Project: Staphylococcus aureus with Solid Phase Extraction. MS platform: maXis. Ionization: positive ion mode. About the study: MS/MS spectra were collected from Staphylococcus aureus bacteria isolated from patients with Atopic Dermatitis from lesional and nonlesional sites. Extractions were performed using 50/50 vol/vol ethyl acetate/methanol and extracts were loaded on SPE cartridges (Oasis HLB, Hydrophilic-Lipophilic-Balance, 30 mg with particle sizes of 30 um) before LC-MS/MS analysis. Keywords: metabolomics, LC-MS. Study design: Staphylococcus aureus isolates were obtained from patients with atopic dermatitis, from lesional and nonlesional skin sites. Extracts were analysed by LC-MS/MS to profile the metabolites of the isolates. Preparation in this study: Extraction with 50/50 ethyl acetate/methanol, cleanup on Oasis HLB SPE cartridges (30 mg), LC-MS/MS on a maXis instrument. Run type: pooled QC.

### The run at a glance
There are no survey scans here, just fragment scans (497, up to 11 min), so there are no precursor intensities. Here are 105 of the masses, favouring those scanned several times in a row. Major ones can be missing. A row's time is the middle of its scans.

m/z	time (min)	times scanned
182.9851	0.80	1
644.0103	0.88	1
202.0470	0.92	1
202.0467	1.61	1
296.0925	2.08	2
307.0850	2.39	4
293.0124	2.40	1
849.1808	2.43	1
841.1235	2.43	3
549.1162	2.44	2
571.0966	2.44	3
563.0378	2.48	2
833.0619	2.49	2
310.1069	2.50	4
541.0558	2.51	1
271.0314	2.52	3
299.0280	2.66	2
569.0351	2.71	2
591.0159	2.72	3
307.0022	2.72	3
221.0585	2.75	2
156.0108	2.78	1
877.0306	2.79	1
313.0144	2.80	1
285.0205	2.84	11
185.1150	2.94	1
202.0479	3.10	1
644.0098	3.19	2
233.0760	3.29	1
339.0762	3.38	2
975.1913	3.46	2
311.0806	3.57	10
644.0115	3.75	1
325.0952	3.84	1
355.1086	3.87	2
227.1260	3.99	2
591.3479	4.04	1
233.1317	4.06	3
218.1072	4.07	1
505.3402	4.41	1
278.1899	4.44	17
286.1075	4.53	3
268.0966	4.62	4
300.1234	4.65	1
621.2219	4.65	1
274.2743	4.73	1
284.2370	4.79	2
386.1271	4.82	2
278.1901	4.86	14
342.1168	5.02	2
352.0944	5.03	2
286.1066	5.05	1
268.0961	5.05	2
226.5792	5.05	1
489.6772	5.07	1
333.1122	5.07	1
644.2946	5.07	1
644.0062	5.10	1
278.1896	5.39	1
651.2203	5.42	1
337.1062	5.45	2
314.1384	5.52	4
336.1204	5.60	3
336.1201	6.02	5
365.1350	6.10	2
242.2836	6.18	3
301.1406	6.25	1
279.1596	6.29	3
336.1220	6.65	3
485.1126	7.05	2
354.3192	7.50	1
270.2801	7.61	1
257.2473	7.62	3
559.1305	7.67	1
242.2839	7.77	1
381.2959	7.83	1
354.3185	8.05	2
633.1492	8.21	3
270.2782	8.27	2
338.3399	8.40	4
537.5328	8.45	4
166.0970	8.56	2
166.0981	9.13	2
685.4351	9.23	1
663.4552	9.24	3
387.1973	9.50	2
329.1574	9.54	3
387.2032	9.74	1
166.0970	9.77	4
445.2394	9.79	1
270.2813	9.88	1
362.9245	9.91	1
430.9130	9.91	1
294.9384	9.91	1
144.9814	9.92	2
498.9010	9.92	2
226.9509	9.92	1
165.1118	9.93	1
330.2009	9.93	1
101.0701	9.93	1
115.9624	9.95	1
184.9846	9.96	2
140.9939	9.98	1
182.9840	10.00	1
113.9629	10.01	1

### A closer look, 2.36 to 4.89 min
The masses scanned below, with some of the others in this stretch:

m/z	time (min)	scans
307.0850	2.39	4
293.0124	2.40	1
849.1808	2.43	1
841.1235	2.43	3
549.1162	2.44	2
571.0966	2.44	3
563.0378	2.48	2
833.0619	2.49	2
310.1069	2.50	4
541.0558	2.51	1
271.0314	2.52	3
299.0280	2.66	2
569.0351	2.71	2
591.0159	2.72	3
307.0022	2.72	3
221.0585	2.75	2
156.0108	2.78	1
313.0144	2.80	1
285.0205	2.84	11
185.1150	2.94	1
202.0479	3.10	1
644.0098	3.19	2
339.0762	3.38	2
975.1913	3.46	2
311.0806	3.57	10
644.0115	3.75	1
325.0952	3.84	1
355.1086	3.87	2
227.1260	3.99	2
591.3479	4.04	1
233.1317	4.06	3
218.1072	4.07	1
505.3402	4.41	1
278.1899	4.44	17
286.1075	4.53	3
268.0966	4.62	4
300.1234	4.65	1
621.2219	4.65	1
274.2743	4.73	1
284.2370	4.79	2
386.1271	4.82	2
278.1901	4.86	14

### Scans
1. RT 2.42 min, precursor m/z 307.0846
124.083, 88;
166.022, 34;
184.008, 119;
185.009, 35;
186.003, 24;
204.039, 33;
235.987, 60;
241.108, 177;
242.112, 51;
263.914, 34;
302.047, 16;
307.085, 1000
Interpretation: Ion formula probably C13H15N4O3S+. Estimated probability 0.66.
Possible structures for C13H14N4O3S [M+H]+ (probability): 0.13 C=Nc1ccc(S(=O)(=O)Nc2nc(C)cc(C)n2)cc1O (in silico) | 0.03 CC(=O)Nc1ccc(S(=O)(=O)Nc2nccc(C)n2)cc1 | 0.84 other
Annotated peaks: 307.085: C13H15N4O3S+ (precursor) | 241.108: C13H13N4O+ | 204.039: C9H6N3O3+

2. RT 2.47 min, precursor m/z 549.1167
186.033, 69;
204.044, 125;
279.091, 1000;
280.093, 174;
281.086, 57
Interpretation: Candidate ion formulas, none certain: C24H25N2O11S+ 0.08. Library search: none.

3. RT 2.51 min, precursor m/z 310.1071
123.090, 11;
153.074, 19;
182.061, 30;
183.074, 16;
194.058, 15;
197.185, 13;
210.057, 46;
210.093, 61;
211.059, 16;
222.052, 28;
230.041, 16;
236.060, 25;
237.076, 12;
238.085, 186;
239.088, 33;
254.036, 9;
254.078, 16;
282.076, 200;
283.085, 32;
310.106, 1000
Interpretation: Ion formula probably C18H16NO4+. Estimated probability 0.58.
Annotated peaks: 310.106: C18H16NO4+ (precursor) | 282.076: C16H12NO4+ | 254.078: C15H12NO3+ | 238.085: C15H12NO2+ | 222.052: C14H8NO2+ | 194.058: C13H8NO+ | 182.061: C12H8NO+

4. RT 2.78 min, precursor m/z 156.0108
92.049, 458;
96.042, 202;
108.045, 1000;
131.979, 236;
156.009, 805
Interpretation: Ion formula probably C6H6NO2S+. Estimated probability 0.54.
Annotated peaks: 156.009: C6H6NO2S+ (precursor) | 108.045: C6H6NO+ | 92.049: C6H6N+

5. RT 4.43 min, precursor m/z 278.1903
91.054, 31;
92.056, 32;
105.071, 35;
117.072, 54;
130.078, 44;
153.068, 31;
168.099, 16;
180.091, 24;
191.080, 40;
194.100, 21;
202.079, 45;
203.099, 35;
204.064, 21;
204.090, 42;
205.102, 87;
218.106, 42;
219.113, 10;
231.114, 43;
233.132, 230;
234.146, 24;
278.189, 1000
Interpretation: The ion is C20H24N+. Estimated probability 0.99.
Annotated peaks: 278.189: C20H24N+ (precursor) | 233.132: C18H17+ | 205.102: C16H13+ | 153.068: C12H9+ | 91.054: C7H7+

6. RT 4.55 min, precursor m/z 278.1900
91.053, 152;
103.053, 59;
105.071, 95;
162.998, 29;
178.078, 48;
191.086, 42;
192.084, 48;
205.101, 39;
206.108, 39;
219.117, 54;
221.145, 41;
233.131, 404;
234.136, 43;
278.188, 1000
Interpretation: The ion is C20H24N+. This scan alone may not settle the call. Estimated probability 0.97.
Annotated peaks: 278.188: C20H24N+ (precursor) | 233.131: C18H17+ | 219.117: C17H15+ | 205.101: C16H13+ | 191.086: C15H11+ | 105.071: C8H9+ | 103.053: C8H7+ | 91.053: C7H7+

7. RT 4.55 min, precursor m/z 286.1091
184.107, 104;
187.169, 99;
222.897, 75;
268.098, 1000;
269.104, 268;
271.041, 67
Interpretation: [M+H]+ of C16H15NO4; best candidate, uncertain: Coumarin 343, O=C(O)c1cc2cc3c4c(c2oc1=O)CCCN4CCC3. Estimated probability 0.60. Likely class: Coumarins and derivatives.
Possible structures for C16H15NO4 [M+H]+ (probability): 0.60 Coumarin 343, O=C(O)c1cc2cc3c4c(c2oc1=O)CCCN4CCC3 | 0.40 other
Annotated peaks: 268.098: C16H14NO3+

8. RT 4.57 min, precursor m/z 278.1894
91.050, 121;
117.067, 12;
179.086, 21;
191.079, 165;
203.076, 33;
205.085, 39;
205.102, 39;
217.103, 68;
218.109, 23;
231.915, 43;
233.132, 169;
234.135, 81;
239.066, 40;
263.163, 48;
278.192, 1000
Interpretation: The ion is C20H24N+.

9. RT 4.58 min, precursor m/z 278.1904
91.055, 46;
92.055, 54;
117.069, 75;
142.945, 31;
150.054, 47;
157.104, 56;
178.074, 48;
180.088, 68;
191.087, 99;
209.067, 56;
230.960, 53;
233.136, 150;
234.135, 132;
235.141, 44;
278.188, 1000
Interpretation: Ion formula probably C20H24N+.

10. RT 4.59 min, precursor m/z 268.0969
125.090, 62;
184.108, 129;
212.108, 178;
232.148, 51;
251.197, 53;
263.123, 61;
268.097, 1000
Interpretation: [M+H-H2O]+ of C16H15NO4; best candidate, uncertain: Coumarin 343, O=C(O)c1cc2cc3c4c(c2oc1=O)CCCN4CCC3.

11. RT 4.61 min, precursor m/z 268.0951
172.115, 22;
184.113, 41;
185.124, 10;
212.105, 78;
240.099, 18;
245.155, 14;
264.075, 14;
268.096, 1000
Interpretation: The ion is C16H14NO3+. Estimated probability 1.00.
Annotated peaks: 268.096: C16H14NO3+ (precursor) | 240.099: C15H14NO2+ | 212.105: C14H14NO+ | 184.113: C13H14N+

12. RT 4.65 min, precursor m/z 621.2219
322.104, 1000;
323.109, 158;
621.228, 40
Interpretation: Ion formula probably C34H34N2NaO8+. Estimated probability 0.81.

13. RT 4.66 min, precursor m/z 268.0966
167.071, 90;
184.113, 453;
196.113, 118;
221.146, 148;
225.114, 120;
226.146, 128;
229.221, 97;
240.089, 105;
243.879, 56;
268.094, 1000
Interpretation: The ion is C16H14NO3+. This scan alone may not settle the call.

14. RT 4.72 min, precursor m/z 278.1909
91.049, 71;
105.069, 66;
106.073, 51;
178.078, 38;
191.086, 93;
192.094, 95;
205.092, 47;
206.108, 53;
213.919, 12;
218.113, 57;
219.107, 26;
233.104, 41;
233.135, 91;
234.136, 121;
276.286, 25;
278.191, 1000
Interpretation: The ion is C20H24N+.

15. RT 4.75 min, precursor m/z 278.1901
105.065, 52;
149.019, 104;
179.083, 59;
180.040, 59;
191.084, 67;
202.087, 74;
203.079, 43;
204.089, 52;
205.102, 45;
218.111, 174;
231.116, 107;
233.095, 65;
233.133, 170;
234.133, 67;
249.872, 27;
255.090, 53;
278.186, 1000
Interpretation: The ion is C20H24N+.

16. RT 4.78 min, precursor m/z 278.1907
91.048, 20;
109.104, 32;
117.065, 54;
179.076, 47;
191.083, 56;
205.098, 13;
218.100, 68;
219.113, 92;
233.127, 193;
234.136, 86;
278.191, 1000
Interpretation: Ion formula probably C20H24N+.

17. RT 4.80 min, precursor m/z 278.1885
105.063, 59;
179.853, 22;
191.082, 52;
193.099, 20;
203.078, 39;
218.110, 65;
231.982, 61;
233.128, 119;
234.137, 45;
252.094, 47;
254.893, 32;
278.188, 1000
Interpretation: Ion formula probably C20H24N+.

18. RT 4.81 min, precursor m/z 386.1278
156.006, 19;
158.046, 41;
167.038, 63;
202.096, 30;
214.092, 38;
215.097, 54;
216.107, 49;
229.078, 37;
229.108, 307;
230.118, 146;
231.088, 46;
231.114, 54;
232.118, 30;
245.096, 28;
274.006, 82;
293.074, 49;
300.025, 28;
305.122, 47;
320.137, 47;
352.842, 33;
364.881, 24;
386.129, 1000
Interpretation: Ion formula probably C18H20N5O3S+. Estimated probability 0.57.
Annotated peaks: 386.129: C18H20N5O3S+ (precursor) | 293.074: C17H13N2OS+ | 232.118: C11H14N5O+ | 229.078: C13H13N2S+ | 214.092: C7H12N5O3+ | 202.096: C11H12N3O+ | 167.038: C6H7N4S+ | 158.046: C7H4N5+

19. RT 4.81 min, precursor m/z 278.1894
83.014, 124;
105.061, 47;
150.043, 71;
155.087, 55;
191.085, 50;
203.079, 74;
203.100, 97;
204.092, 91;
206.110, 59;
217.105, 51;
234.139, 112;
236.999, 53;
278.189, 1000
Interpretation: The ion is C20H24N+. This scan alone may not settle the call.

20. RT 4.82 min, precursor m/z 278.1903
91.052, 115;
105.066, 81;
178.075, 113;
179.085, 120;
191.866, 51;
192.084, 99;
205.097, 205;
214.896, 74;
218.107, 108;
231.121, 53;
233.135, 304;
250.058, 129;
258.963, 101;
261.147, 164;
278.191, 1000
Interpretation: The ion is C20H24N+.

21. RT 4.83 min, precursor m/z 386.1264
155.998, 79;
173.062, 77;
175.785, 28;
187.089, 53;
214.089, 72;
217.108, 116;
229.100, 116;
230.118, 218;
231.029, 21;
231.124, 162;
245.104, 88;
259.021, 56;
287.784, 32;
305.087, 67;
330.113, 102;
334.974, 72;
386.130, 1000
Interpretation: Formula: undetermined. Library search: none.

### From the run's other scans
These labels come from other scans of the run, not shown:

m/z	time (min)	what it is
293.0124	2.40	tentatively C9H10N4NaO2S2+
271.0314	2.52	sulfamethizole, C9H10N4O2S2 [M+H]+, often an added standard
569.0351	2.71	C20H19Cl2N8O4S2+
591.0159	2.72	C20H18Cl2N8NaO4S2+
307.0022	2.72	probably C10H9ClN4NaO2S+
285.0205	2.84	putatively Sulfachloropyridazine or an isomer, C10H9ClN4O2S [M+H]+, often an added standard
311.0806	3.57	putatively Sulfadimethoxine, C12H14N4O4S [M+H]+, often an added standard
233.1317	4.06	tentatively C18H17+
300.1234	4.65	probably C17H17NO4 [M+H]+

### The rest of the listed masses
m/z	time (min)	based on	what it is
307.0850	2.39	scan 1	tentatively C13H15N4O3S+
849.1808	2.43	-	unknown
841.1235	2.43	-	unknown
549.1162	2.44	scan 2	unknown
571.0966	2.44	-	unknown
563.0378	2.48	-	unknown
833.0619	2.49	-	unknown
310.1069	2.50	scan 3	tentatively C18H16NO4+
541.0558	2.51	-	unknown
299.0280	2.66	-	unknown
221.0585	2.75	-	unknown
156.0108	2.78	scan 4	tentatively C6H6NO2S+
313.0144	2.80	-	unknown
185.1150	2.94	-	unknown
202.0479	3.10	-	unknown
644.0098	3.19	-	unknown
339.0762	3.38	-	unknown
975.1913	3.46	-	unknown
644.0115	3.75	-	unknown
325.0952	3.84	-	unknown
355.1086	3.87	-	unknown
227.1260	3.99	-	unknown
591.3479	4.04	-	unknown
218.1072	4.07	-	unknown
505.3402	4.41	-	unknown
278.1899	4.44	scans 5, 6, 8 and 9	C20H24N+
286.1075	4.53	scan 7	tentatively Coumarin 343, C16H15NO4 [M+H]+, usually a lab contaminant
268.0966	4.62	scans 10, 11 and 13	tentatively Coumarin 343, C16H15NO4 [M+H-H2O]+, usually a lab contaminant
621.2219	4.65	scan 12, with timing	probably [2M+Na]+ of the molecule that gives 300.1234 (C17H17NO4)
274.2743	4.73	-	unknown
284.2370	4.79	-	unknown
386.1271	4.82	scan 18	tentatively C18H20N5O3S+
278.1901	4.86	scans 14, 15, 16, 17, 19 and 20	probably C20H24N+

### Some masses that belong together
- At 4.65 min, 2 masses probably come from one molecule, C17H17NO4: 300.1234 [M+H]+ and 621.2219 [2M+Na]+.